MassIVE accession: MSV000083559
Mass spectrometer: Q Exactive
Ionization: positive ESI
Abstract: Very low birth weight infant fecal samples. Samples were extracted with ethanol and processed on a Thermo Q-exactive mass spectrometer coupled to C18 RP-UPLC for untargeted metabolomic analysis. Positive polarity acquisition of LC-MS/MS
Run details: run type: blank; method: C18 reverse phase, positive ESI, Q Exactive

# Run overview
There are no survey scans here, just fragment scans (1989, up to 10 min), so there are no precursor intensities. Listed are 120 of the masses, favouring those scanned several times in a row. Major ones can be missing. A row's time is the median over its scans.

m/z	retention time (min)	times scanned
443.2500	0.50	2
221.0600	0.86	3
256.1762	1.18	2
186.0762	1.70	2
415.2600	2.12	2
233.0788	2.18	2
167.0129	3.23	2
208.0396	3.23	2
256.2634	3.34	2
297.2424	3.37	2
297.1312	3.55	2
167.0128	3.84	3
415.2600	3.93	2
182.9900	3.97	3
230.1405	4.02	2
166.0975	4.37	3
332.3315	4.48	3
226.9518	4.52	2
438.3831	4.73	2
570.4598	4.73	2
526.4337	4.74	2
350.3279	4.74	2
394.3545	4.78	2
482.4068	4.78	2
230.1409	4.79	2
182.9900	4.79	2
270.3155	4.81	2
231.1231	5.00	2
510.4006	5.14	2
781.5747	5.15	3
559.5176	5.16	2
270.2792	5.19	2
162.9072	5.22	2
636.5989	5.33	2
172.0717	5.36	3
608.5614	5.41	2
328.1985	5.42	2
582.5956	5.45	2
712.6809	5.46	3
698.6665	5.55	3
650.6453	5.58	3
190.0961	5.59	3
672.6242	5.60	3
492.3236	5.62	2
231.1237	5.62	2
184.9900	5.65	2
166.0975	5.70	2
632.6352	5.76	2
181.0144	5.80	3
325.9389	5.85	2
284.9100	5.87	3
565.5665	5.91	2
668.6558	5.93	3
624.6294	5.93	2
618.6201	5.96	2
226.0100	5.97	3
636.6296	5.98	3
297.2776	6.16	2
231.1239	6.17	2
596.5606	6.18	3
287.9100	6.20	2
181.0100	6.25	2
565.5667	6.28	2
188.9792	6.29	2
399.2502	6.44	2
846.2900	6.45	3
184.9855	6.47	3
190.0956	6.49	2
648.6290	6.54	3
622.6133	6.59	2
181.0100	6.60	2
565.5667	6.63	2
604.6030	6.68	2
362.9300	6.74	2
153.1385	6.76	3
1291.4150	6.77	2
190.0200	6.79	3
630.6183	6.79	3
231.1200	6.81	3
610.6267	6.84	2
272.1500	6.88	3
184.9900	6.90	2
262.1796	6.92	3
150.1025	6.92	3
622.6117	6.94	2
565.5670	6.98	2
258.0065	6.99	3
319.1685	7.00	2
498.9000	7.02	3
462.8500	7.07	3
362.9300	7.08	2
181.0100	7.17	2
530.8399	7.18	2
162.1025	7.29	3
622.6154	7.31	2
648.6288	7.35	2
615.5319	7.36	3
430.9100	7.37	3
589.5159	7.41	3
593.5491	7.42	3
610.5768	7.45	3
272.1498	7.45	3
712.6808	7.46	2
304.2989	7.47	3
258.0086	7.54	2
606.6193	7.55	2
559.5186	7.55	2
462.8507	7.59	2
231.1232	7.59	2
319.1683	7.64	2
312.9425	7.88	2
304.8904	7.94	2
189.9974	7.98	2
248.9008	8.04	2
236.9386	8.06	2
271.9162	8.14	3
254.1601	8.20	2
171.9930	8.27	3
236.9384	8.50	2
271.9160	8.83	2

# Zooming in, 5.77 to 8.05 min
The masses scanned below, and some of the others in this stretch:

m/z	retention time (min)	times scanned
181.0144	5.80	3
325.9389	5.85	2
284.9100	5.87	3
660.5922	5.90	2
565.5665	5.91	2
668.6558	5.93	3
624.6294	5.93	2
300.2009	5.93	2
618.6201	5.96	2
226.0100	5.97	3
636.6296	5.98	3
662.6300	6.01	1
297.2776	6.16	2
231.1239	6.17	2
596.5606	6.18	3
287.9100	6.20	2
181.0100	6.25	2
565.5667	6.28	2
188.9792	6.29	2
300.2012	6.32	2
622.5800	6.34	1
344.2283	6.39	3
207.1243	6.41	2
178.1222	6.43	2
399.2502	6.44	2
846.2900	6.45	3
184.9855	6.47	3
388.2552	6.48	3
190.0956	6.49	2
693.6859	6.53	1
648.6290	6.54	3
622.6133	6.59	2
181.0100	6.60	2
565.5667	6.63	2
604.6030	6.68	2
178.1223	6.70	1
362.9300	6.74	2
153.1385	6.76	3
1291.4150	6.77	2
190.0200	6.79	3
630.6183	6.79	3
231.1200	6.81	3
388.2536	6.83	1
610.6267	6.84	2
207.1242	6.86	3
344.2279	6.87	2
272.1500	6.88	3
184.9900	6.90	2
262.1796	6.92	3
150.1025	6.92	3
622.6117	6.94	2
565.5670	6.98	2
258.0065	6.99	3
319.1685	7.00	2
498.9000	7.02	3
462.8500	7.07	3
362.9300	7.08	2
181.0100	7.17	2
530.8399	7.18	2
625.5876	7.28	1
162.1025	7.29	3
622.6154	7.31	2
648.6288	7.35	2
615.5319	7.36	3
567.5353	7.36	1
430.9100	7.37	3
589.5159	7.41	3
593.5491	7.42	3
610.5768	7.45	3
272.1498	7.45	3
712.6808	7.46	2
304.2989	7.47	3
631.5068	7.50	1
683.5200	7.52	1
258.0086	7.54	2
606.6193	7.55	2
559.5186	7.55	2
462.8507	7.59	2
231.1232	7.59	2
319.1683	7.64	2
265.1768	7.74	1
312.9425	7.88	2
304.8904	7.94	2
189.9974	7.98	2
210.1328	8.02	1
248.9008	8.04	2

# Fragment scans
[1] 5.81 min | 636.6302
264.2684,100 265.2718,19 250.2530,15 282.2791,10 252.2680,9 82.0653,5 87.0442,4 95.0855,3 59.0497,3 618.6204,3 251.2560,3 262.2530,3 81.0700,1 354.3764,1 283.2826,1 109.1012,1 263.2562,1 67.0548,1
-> Fragments are those of a ceramide. Mass fits Cer 18:1;O2/23:0, C41H81NO3, as [M+H]+.
Assigned peaks: 82.0653: C5H8N+; 87.0442: C4H7O2+; 250.2530: C17H32N+; 252.2680: C17H34N+; 264.2684: C18H34N+; 282.2791: C18H36NO+

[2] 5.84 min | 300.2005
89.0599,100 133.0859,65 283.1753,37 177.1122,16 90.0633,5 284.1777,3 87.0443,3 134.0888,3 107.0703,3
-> [M+NH4]+ of C12H26O7: Hexaethylene glycol, OCCOCCOCCOCCOCCOCCO. Likely class: Organooxygen compounds.
Assigned peaks: 89.0599: C4H9O2+ from *CCOCCO; 133.0859: C6H13O3+ from *CCOCCOCCO; 283.1753: C12H27O7+ (NH3 lost)
Ranked candidates for C12H26O7 [M+NH4]+: Hexaethylene glycol, OCCOCCOCCOCCOCCOCCO, p=0.94; other, p=0.06

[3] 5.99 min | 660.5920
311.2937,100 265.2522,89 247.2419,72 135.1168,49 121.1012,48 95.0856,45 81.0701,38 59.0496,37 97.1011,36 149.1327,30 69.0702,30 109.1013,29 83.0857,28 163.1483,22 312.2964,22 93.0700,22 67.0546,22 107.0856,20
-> Ranked ion formulas (unconfirmed): C42H78NO4+, score 0.75. Top candidate: [M+NH4]+ of C42H74O4. If C42H78NO4+: peaks explained: 311.2937 C20H39O2+, 265.2522 C18H33O+, 247.2419 C18H31+, 163.1483 C12H19+, 149.1327 C11H17+, 135.1168 C10H15+, 121.1012 C9H13+, 109.1013 C8H13+, 107.0856 C8H11+, 97.1011 C7H13+, 95.0856 C7H11+, 93.0700 C7H9+, 83.0857 C6H11+, 81.0701 C6H9+, 69.0702 C5H9+, 67.0546 C5H7+, 59.0496 C3H7O+.

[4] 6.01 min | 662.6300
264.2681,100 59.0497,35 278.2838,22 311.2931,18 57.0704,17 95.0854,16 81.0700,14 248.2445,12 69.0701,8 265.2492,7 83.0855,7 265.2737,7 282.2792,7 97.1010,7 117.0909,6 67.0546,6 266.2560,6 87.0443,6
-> Small ions: 97.1010 C7H13+, 95.0854 C7H11+, 87.0443 C4H7O2+, 83.0855 C6H11+, 81.0700 C6H9+, 69.0701 C5H9+, 67.0546 C5H7+, 59.0497 C3H7O+, 57.0704 C4H9+.

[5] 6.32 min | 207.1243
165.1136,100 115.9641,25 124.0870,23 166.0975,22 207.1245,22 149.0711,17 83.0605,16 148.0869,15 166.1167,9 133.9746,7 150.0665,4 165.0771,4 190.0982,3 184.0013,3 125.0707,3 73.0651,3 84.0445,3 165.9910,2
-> The ion is C10H15N4O+.
Assigned peaks: 83.0605: C4H7N2+ (C6H8N2O lost); 124.0870: C6H10N3+ (C4H5NO lost); 148.0869: C8H10N3+ (C2H5NO lost); 149.0711: C8H9N2O+ (C2H6N2 lost); 150.0665: C7H8N3O+ (C3H7N lost); 165.1136: C8H13N4+ (C2H2O lost); 166.0975: C8H12N3O+ (C2H3N lost); 207.1245: C10H15N4O+ (precursor)

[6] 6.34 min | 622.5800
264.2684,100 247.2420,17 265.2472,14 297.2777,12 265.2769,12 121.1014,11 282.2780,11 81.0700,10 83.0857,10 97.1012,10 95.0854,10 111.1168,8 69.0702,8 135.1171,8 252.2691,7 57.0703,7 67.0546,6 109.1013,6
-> Small ions: 135.1171 C10H15+, 121.1014 C9H13+, 111.1168 C8H15+, 109.1013 C8H13+, 97.1012 C7H13+, 95.0854 C7H11+, 83.0857 C6H11+, 81.0700 C6H9+, 69.0702 C5H9+, 67.0546 C5H7+, 57.0703 C4H9+. Ranked ion formulas (unconfirmed): C39H76NO4+, score 0.46.

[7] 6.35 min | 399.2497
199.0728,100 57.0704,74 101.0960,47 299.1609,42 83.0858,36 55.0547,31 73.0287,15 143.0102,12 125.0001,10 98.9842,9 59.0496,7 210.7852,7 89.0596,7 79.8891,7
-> [M+H]+ of C18H39O7P: Tri(butoxyethyl)phosphate, CCCCOCCOP(=O)(OCCOCCCC)OCCOCCCC.
Assigned peaks: 55.0547: C4H7+; 57.0704: C4H9+ from *CCCC; 59.0496: C3H7O+; 73.0287: C3H5O2+; 83.0858: C6H11+; 89.0596: C4H9O2+; 98.9842: H4O4P+; 101.0960: C6H13O+ from *CCOCCCC; 125.0001: C2H6O4P+; 143.0102: C2H8O5P+; 199.0728: C6H16O5P+; 299.1609: C12H28O6P+ from *OP(=O)(OCCOCCCC)OCCOCCCC
Ranked candidates for C18H39O7P [M+H]+: Tri(butoxyethyl)phosphate, CCCCOCCOP(=O)(OCCOCCCC)OCCOCCCC, p=0.97; other, p=0.03

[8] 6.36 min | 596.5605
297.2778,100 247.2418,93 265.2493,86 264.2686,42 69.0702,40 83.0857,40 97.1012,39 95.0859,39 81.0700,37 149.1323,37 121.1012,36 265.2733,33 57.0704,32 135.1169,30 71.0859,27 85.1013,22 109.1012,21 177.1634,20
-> The ion is C37H74NO4+.
Assigned peaks: 57.0704: C4H9+; 69.0702: C5H9+; 71.0859: C5H11+; 81.0700: C6H9+; 83.0857: C6H11+; 85.1013: C6H13+; 95.0859: C7H11+; 97.1012: C7H13+; 109.1012: C8H13+; 121.1012: C9H13+; 135.1169: C10H15+; 149.1323: C11H17+; 177.1634: C13H21+; 247.2418: C18H31+; 264.2686: C18H34N+; 297.2778: C19H37O2+

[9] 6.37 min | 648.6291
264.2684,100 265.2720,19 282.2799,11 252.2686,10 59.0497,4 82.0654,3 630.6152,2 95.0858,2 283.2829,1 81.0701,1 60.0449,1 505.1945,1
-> [M+H]+ of Cer 18:1;O2/24:1, C42H81NO3 (rule-based lipid annotation).
Assigned peaks: 252.2686: C17H34N+; 264.2684: C18H34N+; 282.2799: C18H36NO+

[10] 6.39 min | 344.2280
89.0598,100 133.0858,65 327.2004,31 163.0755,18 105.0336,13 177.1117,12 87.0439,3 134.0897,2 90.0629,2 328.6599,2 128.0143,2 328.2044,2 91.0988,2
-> [M+NH4]+ of C14H30O8: heptaethylene glycol, OCCOCCOCCOCCOCCOCCOCCO.
Assigned peaks: 89.0598: C4H9O2+ from *CCOCCO; 105.0336: C7H5O+; 133.0858: C6H13O3+ from *CCOCCOCCO; 163.0755: C10H11O2+; 177.1117: C8H17O4+ from *CCOCCOCCOCCO; 327.2004: C14H31O8+ (NH3 lost)
Ranked candidates for C14H30O8 [M+NH4]+: heptaethylene glycol, OCCOCCOCCOCCOCCOCCOCCO, p=0.95; other, p=0.05

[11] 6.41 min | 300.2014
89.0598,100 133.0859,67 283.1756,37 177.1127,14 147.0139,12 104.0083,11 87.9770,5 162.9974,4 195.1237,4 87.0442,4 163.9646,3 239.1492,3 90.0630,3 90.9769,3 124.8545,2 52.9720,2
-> [M+NH4]+ of C12H26O7: Hexaethylene glycol, OCCOCCOCCOCCOCCOCCO. Likely class: Organooxygen compounds.
Assigned peaks: 89.0598: C4H9O2+ from *CCOCCO; 133.0859: C6H13O3+ from *CCOCCOCCO; 283.1756: C12H27O7+ (NH3 lost)
Ranked candidates for C12H26O7 [M+NH4]+: Hexaethylene glycol, OCCOCCOCCOCCOCCOCCO, p=0.93; other, p=0.07

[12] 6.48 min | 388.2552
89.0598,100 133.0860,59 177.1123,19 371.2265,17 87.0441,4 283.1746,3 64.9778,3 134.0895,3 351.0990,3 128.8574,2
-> [M+NH4]+ of C16H34O9: Octaethylene glycol, OCCOCCOCCOCCOCCOCCOCCOCCO.
Assigned peaks: 89.0598: C4H9O2+ from *CCOCCO; 133.0860: C6H13O3+ from *CCOCCOCCO; 177.1123: C8H17O4+ from *CCOCCOCCOCCO; 371.2265: C16H35O9+ (NH3 lost)
Ranked candidates for C16H34O9 [M+NH4]+: Octaethylene glycol, OCCOCCOCCOCCOCCOCCOCCOCCO, p=0.90; other, p=0.10

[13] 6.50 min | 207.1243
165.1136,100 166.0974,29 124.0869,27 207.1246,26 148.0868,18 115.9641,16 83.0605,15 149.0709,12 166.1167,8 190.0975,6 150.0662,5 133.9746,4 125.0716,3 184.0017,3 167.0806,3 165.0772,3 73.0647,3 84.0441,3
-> The ion is C10H15N4O+.
Assigned peaks: 83.0605: C4H7N2+ (C6H8N2O lost); 124.0869: C6H10N3+ (C4H5NO lost); 148.0868: C8H10N3+ (C2H5NO lost); 149.0709: C8H9N2O+ (C2H6N2 lost); 150.0662: C7H8N3O+ (C3H7N lost); 165.1136: C8H13N4+ (C2H2O lost); 166.0974: C8H12N3O+ (C2H3N lost); 190.0975: C10H12N3O+ (NH3 lost); 207.1246: C10H15N4O+ (precursor)

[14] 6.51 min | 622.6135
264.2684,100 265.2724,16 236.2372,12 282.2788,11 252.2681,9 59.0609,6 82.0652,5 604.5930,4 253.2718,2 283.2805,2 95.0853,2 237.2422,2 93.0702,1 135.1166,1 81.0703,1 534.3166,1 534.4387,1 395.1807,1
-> Level 3: Cer 18:1;O2/22:0 | C40H79NO3 | [M+H]+.
Assigned peaks: 82.0652: C5H8N+; 236.2372: C16H30N+; 252.2681: C17H34N+; 264.2684: C18H34N+; 282.2788: C18H36NO+

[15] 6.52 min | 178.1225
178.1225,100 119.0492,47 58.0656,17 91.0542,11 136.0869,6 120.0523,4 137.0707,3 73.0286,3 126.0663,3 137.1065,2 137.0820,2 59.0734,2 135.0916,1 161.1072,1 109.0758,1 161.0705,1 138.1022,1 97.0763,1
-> The ion is C11H16NO+.
Assigned peaks: 58.0656: C3H8N+ (C8H8O lost); 91.0542: C7H7+ (C4H9NO lost); 119.0492: C8H7O+ (C3H9N lost); 178.1225: C11H16NO+ (precursor)
Ranked candidates for C11H16NO [M]+: (2-formylphenyl)methyl-trimethylazanium, C[N+](C)(C)Cc1ccccc1C=O, p=0.08; (3-formylphenyl)methyl-trimethylazanium, C[N+](C)(C)Cc1cccc(C=O)c1, p=0.05; other, p=0.87

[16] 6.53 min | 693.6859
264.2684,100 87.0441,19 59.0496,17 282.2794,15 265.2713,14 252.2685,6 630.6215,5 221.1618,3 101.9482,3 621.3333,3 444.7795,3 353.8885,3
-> A weak lead: Cer 44:2;O2, C44H85NO3, [M+NH4]+.
Assigned peaks: 59.0496: C3H7O+; 87.0441: C4H7O2+; 252.2685: C17H34N+; 264.2684: C18H34N+; 282.2794: C18H36NO+; 630.6215: C42H80NO2+

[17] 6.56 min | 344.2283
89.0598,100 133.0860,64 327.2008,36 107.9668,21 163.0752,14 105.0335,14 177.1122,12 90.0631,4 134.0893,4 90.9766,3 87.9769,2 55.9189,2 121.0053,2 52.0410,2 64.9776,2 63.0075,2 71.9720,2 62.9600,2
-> [M+NH4]+ of C14H30O8: heptaethylene glycol, OCCOCCOCCOCCOCCOCCOCCO.
Assigned peaks: 89.0598: C4H9O2+ from *CCOCCO; 105.0335: C7H5O+; 133.0860: C6H13O3+ from *CCOCCOCCO; 163.0752: C10H11O2+; 177.1122: C8H17O4+ from *CCOCCOCCOCCO; 327.2008: C14H31O8+ (NH3 lost)
Ranked candidates for C14H30O8 [M+NH4]+: heptaethylene glycol, OCCOCCOCCOCCOCCOCCOCCO, p=0.93; other, p=0.07

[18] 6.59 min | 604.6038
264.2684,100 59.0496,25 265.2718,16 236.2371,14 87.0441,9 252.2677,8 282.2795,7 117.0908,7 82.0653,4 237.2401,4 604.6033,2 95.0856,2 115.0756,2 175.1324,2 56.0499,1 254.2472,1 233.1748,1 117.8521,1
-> [M+H-H2O]+ of Cer 18:1;O2/22:0, C40H79NO3 (rule-based lipid annotation).
Assigned peaks: 59.0496: C3H7O+; 82.0653: C5H8N+; 87.0441: C4H7O2+; 117.0908: C6H13O2+; 236.2371: C16H30N+; 252.2677: C17H34N+; 264.2684: C18H34N+; 282.2795: C18H36NO+; 604.6033: C40H78NO2+ (precursor)

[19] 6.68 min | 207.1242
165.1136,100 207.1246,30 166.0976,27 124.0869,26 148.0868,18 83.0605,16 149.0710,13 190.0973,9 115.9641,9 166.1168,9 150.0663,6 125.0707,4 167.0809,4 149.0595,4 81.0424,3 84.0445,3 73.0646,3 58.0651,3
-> The ion is C10H15N4O+.
Assigned peaks: 83.0605: C4H7N2+ (C6H8N2O lost); 124.0869: C6H10N3+ (C4H5NO lost); 125.0707: C6H9N2O+ (C4H6N2 lost); 148.0868: C8H10N3+ (C2H5NO lost); 149.0710: C8H9N2O+ (C2H6N2 lost); 150.0663: C7H8N3O+ (C3H7N lost); 165.1136: C8H13N4+ (C2H2O lost); 166.0976: C8H12N3O+ (C2H3N lost); 190.0973: C10H12N3O+ (NH3 lost); 207.1246: C10H15N4O+ (precursor)

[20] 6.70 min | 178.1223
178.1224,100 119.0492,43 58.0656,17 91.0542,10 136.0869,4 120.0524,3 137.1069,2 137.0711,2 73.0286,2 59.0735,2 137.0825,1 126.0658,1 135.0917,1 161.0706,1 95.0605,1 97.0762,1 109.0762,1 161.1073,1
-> The ion is C11H16NO+.
Assigned peaks: 58.0656: C3H8N+ (C8H8O lost); 91.0542: C7H7+ (C4H9NO lost); 119.0492: C8H7O+ (C3H9N lost); 178.1224: C11H16NO+ (precursor)
Ranked candidates for C11H16NO [M]+: (2-formylphenyl)methyl-trimethylazanium, C[N+](C)(C)Cc1ccccc1C=O, p=0.08; (3-formylphenyl)methyl-trimethylazanium, C[N+](C)(C)Cc1cccc(C=O)c1, p=0.05; other, p=0.87

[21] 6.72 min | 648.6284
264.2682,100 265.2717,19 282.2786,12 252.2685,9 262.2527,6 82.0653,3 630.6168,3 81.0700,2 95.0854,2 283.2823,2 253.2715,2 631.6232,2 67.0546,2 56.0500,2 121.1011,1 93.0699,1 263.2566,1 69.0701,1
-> Cer 18:1;O2/24:1, C42H81NO3, [M+H]+; ceramide by its class-specific fragments.
Assigned peaks: 252.2685: C17H34N+; 262.2527: C18H32N+; 264.2682: C18H34N+; 282.2786: C18H36NO+

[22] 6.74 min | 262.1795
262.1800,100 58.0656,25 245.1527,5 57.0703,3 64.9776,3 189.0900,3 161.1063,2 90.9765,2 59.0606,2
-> The ion is C16H24NO2+.
Assigned peaks: 57.0703: C4H9+; 58.0656: C3H8N+; 189.0900: C12H13O2+ (C4H11N lost); 245.1527: C16H21O2+ (NH3 lost); 262.1800: C16H24NO2+ (precursor)

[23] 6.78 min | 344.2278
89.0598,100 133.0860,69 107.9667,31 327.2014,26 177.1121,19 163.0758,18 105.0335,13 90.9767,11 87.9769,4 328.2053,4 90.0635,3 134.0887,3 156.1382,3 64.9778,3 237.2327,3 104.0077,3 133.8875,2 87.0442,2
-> [M+NH4]+ of C14H30O8: heptaethylene glycol, OCCOCCOCCOCCOCCOCCOCCO.
Assigned peaks: 89.0598: C4H9O2+ from *CCOCCO; 105.0335: C7H5O+; 133.0860: C6H13O3+ from *CCOCCOCCO; 163.0758: C10H11O2+; 177.1121: C8H17O4+ from *CCOCCOCCOCCO; 327.2014: C14H31O8+ (NH3 lost)
Ranked candidates for C14H30O8 [M+NH4]+: heptaethylene glycol, OCCOCCOCCOCCOCCOCCOCCO, p=0.92; other, p=0.08

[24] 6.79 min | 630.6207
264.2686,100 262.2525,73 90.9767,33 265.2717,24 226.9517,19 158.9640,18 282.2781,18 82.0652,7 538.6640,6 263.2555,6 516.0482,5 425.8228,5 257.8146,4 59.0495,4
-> Level 3: Cer 42:2;O2 | C42H81NO3 | [M+H-H2O]+.
Assigned peaks: 59.0495: C3H7O+; 82.0652: C5H8N+; 262.2525: C18H32N+; 264.2686: C18H34N+; 282.2781: C18H36NO+

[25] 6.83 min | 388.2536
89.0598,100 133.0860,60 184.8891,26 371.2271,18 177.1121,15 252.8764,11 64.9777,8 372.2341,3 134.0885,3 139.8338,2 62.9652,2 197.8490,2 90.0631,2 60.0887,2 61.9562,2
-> [M+NH4]+ of C16H34O9: Octaethylene glycol, OCCOCCOCCOCCOCCOCCOCCOCCO.
Assigned peaks: 89.0598: C4H9O2+ from *CCOCCO; 133.0860: C6H13O3+ from *CCOCCOCCO; 177.1121: C8H17O4+ from *CCOCCOCCOCCO; 371.2271: C16H35O9+ (NH3 lost)
Ranked candidates for C16H34O9 [M+NH4]+: Octaethylene glycol, OCCOCCOCCOCCOCCOCCOCCOCCO, p=0.91; other, p=0.09

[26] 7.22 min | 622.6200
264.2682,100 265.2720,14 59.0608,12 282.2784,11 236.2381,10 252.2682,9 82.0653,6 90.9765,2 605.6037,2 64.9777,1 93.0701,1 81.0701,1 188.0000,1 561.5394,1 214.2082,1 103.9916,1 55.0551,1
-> Small ions: 82.0653 C5H8N+, 59.0608 C2H7N2+.

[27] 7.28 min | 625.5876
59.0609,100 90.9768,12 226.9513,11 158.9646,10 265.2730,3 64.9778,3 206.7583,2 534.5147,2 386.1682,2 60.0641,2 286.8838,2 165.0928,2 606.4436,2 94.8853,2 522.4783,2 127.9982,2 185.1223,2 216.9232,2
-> Tentative composition C41H78NaO2+. Another ion of the same compound would help confirm this. Much of the strong signal is not assigned to this ion.

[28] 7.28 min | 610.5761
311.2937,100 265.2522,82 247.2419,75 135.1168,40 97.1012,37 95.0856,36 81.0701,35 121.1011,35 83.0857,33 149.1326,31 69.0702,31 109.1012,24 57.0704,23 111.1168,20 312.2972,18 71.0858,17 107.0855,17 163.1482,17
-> Tentatively 2-[(Z)-octadec-9-enoyl]oxyethyl octadecanoate, CCCCCCCCC=CCCCCCCCC(=O)OCCOC(=O)CCCCCCCCCCCCCCCCC or a related isomer (C38H72O4, [M+NH4]+).
Assigned peaks: 57.0704: C4H9+; 69.0702: C5H9+; 71.0858: C5H11+; 81.0701: C6H9+; 83.0857: C6H11+; 95.0856: C7H11+; 97.1012: C7H13+; 107.0855: C8H11+; 109.1012: C8H13+; 111.1168: C8H15+; 121.1011: C9H13+; 135.1168: C10H15+; 149.1326: C11H17+; 163.1482: C12H19+; 247.2419: C18H31+; 265.2522: C18H33O+; 311.2937: C20H39O2+

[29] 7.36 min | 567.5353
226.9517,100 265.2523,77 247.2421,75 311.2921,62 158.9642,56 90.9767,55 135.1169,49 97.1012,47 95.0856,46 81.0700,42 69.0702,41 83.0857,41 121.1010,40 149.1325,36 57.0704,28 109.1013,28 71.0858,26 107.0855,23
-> The ion is C36H71O4+.
Assigned peaks: 57.0704: C4H9+; 69.0702: C5H9+; 71.0858: C5H11+; 81.0700: C6H9+; 83.0857: C6H11+; 95.0856: C7H11+; 97.1012: C7H13+; 107.0855: C8H11+; 109.1013: C8H13+; 121.1010: C9H13+; 135.1169: C10H15+; 149.1325: C11H17+; 247.2421: C18H31+; 265.2523: C18H33O+

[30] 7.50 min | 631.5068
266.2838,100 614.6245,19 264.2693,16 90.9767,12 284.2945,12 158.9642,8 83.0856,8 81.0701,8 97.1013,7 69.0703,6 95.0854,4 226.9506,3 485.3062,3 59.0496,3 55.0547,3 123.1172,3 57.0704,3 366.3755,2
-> This mass peaks at the same time as that of scan 28, and together they fit one molecule, C38H72O4, as [M+NH4]+ there and [M+K]+ here. Without that clue: Small ions: 97.1013 C7H13+, 83.0856 C6H11+, 81.0701 C6H9+, 69.0703 C5H9+.

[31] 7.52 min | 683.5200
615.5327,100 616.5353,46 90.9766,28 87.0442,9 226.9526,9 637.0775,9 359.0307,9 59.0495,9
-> Likely inorganic or metal-containing ion.

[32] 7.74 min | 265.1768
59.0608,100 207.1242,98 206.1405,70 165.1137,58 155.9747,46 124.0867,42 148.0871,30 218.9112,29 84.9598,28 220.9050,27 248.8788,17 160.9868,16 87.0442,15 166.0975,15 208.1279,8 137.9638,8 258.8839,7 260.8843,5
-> Small ions: 124.0867 C6H10N3+, 87.0442 C4H7O2+, 59.0608 C2H7N2+. Ranked ion formulas (unconfirmed): C12H21N6O+, score 0.12.

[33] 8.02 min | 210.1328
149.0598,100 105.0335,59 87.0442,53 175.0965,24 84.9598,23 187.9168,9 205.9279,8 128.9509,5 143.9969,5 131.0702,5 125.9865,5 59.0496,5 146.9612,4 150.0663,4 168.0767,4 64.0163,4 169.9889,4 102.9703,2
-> Tentative composition C8H20NO5+. The call may need more than this one scan.
Assigned peaks: 59.0496: C3H7O+ (C5H13NO4 lost); 87.0442: C4H7O2+; 105.0335: C7H5O+; 131.0702: C6H11O3+; 175.0965: C8H15O4+ (H2O + NH3 lost)
Ranked candidates for C8H16O5 [M+NH4]+: 2-[2-[2-(2-hydroxyethoxy)ethoxy]ethoxy]acetaldehyde, O=CCOCCOCCOCCO, p=0.15; 2-[2-(1,3-dioxolan-2-ylmethoxy)ethoxy]ethanol, OCCOCCOCC1OCCO1, p=0.03; other, p=0.82

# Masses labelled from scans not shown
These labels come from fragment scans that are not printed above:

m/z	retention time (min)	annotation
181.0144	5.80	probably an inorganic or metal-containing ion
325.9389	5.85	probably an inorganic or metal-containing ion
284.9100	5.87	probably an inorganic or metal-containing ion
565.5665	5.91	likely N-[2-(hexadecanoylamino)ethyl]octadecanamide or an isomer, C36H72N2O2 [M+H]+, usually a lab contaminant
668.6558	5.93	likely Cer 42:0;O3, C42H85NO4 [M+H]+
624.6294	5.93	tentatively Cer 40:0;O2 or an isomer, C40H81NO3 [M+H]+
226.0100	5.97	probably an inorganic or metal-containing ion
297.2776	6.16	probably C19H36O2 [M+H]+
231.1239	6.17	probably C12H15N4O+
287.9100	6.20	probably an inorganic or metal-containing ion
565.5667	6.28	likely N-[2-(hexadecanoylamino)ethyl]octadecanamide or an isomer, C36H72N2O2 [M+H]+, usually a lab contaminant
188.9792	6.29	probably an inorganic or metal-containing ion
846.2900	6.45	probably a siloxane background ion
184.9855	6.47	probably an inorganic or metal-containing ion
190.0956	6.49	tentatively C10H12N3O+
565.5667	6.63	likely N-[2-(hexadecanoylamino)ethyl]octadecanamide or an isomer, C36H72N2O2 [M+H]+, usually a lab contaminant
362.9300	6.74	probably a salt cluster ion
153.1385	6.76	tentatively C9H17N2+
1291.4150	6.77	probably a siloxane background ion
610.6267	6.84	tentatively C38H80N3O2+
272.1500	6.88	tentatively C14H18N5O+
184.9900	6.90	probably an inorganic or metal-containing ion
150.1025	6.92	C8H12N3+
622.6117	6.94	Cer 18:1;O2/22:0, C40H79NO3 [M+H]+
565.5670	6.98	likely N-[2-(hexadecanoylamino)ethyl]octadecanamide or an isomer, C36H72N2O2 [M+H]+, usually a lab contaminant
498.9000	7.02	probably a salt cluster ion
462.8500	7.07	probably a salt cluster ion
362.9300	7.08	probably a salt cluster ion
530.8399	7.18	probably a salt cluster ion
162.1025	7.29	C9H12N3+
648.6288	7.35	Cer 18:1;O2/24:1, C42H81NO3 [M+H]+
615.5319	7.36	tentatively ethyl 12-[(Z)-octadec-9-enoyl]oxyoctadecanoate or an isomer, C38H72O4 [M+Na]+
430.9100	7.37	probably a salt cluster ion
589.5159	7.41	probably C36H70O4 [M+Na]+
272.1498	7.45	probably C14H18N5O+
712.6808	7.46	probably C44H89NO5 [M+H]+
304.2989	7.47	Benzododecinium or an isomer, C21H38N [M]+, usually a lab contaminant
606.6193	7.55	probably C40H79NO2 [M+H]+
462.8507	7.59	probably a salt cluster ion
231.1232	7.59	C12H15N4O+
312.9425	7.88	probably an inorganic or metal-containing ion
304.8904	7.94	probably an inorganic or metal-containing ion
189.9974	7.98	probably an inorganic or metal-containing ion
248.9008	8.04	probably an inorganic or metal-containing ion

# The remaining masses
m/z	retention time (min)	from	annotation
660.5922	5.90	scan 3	unassigned
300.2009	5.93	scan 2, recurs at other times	Hexaethylene glycol, C12H26O7 [M+NH4]+, usually a lab contaminant (perhaps background, or a peak's tail)
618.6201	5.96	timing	probably [M+H-H2O]+ of the molecule that gives 636.6296 (Cer 18:1;O2/23:0)
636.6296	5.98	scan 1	Cer 18:1;O2/23:0, C41H81NO3 [M+H]+
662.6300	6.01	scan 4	unassigned
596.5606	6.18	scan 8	C37H74NO4+
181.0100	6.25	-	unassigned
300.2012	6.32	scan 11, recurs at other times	Hexaethylene glycol, C12H26O7 [M+NH4]+, usually a lab contaminant (perhaps background, or a peak's tail)
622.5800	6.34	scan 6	unassigned
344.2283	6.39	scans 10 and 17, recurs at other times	heptaethylene glycol, C14H30O8 [M+NH4]+, usually a lab contaminant (perhaps background, or a peak's tail)
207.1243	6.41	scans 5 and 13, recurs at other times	C10H15N4O+ (perhaps background, or a peak's tail)
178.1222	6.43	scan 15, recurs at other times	C11H16NO+ (perhaps background, or a peak's tail)
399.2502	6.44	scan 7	Tri(butoxyethyl)phosphate, C18H39O7P [M+H]+, usually a lab contaminant
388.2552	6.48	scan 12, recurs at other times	Octaethylene glycol, C16H34O9 [M+NH4]+, usually a lab contaminant (perhaps background, or a peak's tail)
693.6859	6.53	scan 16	tentatively Cer 44:2;O2, C44H85NO3 [M+NH4]+
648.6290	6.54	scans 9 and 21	Cer 18:1;O2/24:1, C42H81NO3 [M+H]+
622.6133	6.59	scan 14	Cer 18:1;O2/22:0, C40H79NO3 [M+H]+
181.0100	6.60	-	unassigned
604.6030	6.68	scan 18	Cer 18:1;O2/22:0, C40H79NO3 [M+H-H2O]+
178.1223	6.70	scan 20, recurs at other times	C11H16NO+ (perhaps background, or a peak's tail)
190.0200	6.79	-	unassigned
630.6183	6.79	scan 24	Cer 42:2;O2, C42H81NO3 [M+H-H2O]+
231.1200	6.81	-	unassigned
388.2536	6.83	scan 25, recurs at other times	Octaethylene glycol, C16H34O9 [M+NH4]+, usually a lab contaminant (perhaps background, or a peak's tail)
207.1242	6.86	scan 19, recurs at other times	C10H15N4O+ (perhaps background, or a peak's tail)
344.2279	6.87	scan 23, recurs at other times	heptaethylene glycol, C14H30O8 [M+NH4]+, usually a lab contaminant (perhaps background, or a peak's tail)
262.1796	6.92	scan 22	C16H24NO2+
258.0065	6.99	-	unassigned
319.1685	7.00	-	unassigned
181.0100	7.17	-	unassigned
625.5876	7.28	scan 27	tentatively C41H78NaO2+ (the spectrum may be mixed)
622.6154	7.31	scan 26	unassigned
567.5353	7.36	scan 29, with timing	probably [M+H]+ of the molecule that gives 589.5159 (C36H70O4)
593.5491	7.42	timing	probably [M+H]+ of the molecule that gives 610.5768 (C38H72O4), usually a lab contaminant
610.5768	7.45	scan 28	tentatively 2-[(Z)-octadec-9-enoyl]oxyethyl octadecanoate or an isomer, C38H72O4 [M+NH4]+, usually a lab contaminant
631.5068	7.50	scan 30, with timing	probably [M+K]+ of the molecule that gives 610.5768 (C38H72O4), usually a lab contaminant
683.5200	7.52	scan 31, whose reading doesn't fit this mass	unassigned
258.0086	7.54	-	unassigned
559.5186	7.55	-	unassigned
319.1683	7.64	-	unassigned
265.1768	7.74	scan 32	unassigned
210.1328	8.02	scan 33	tentatively C8H20NO5+

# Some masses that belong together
- At 5.98 min, 2 masses probably come from one molecule, Cer 18:1;O2/23:0 (C41H81NO3): 636.6296 [M+H]+ and 618.6201 [M+H-H2O]+.
- At 7.41 min, 2 masses probably come from one molecule, C36H70O4: 589.5159 [M+Na]+ and 567.5353 [M+H]+.
- At 7.45 min, 3 masses probably come from one molecule, tentatively 2-[(Z)-octadec-9-enoyl]oxyethyl octadecanoate or an isomer (C38H72O4), usually a lab contaminant: 610.5768 [M+NH4]+, 593.5491 [M+H]+ and 631.5068 [M+K]+.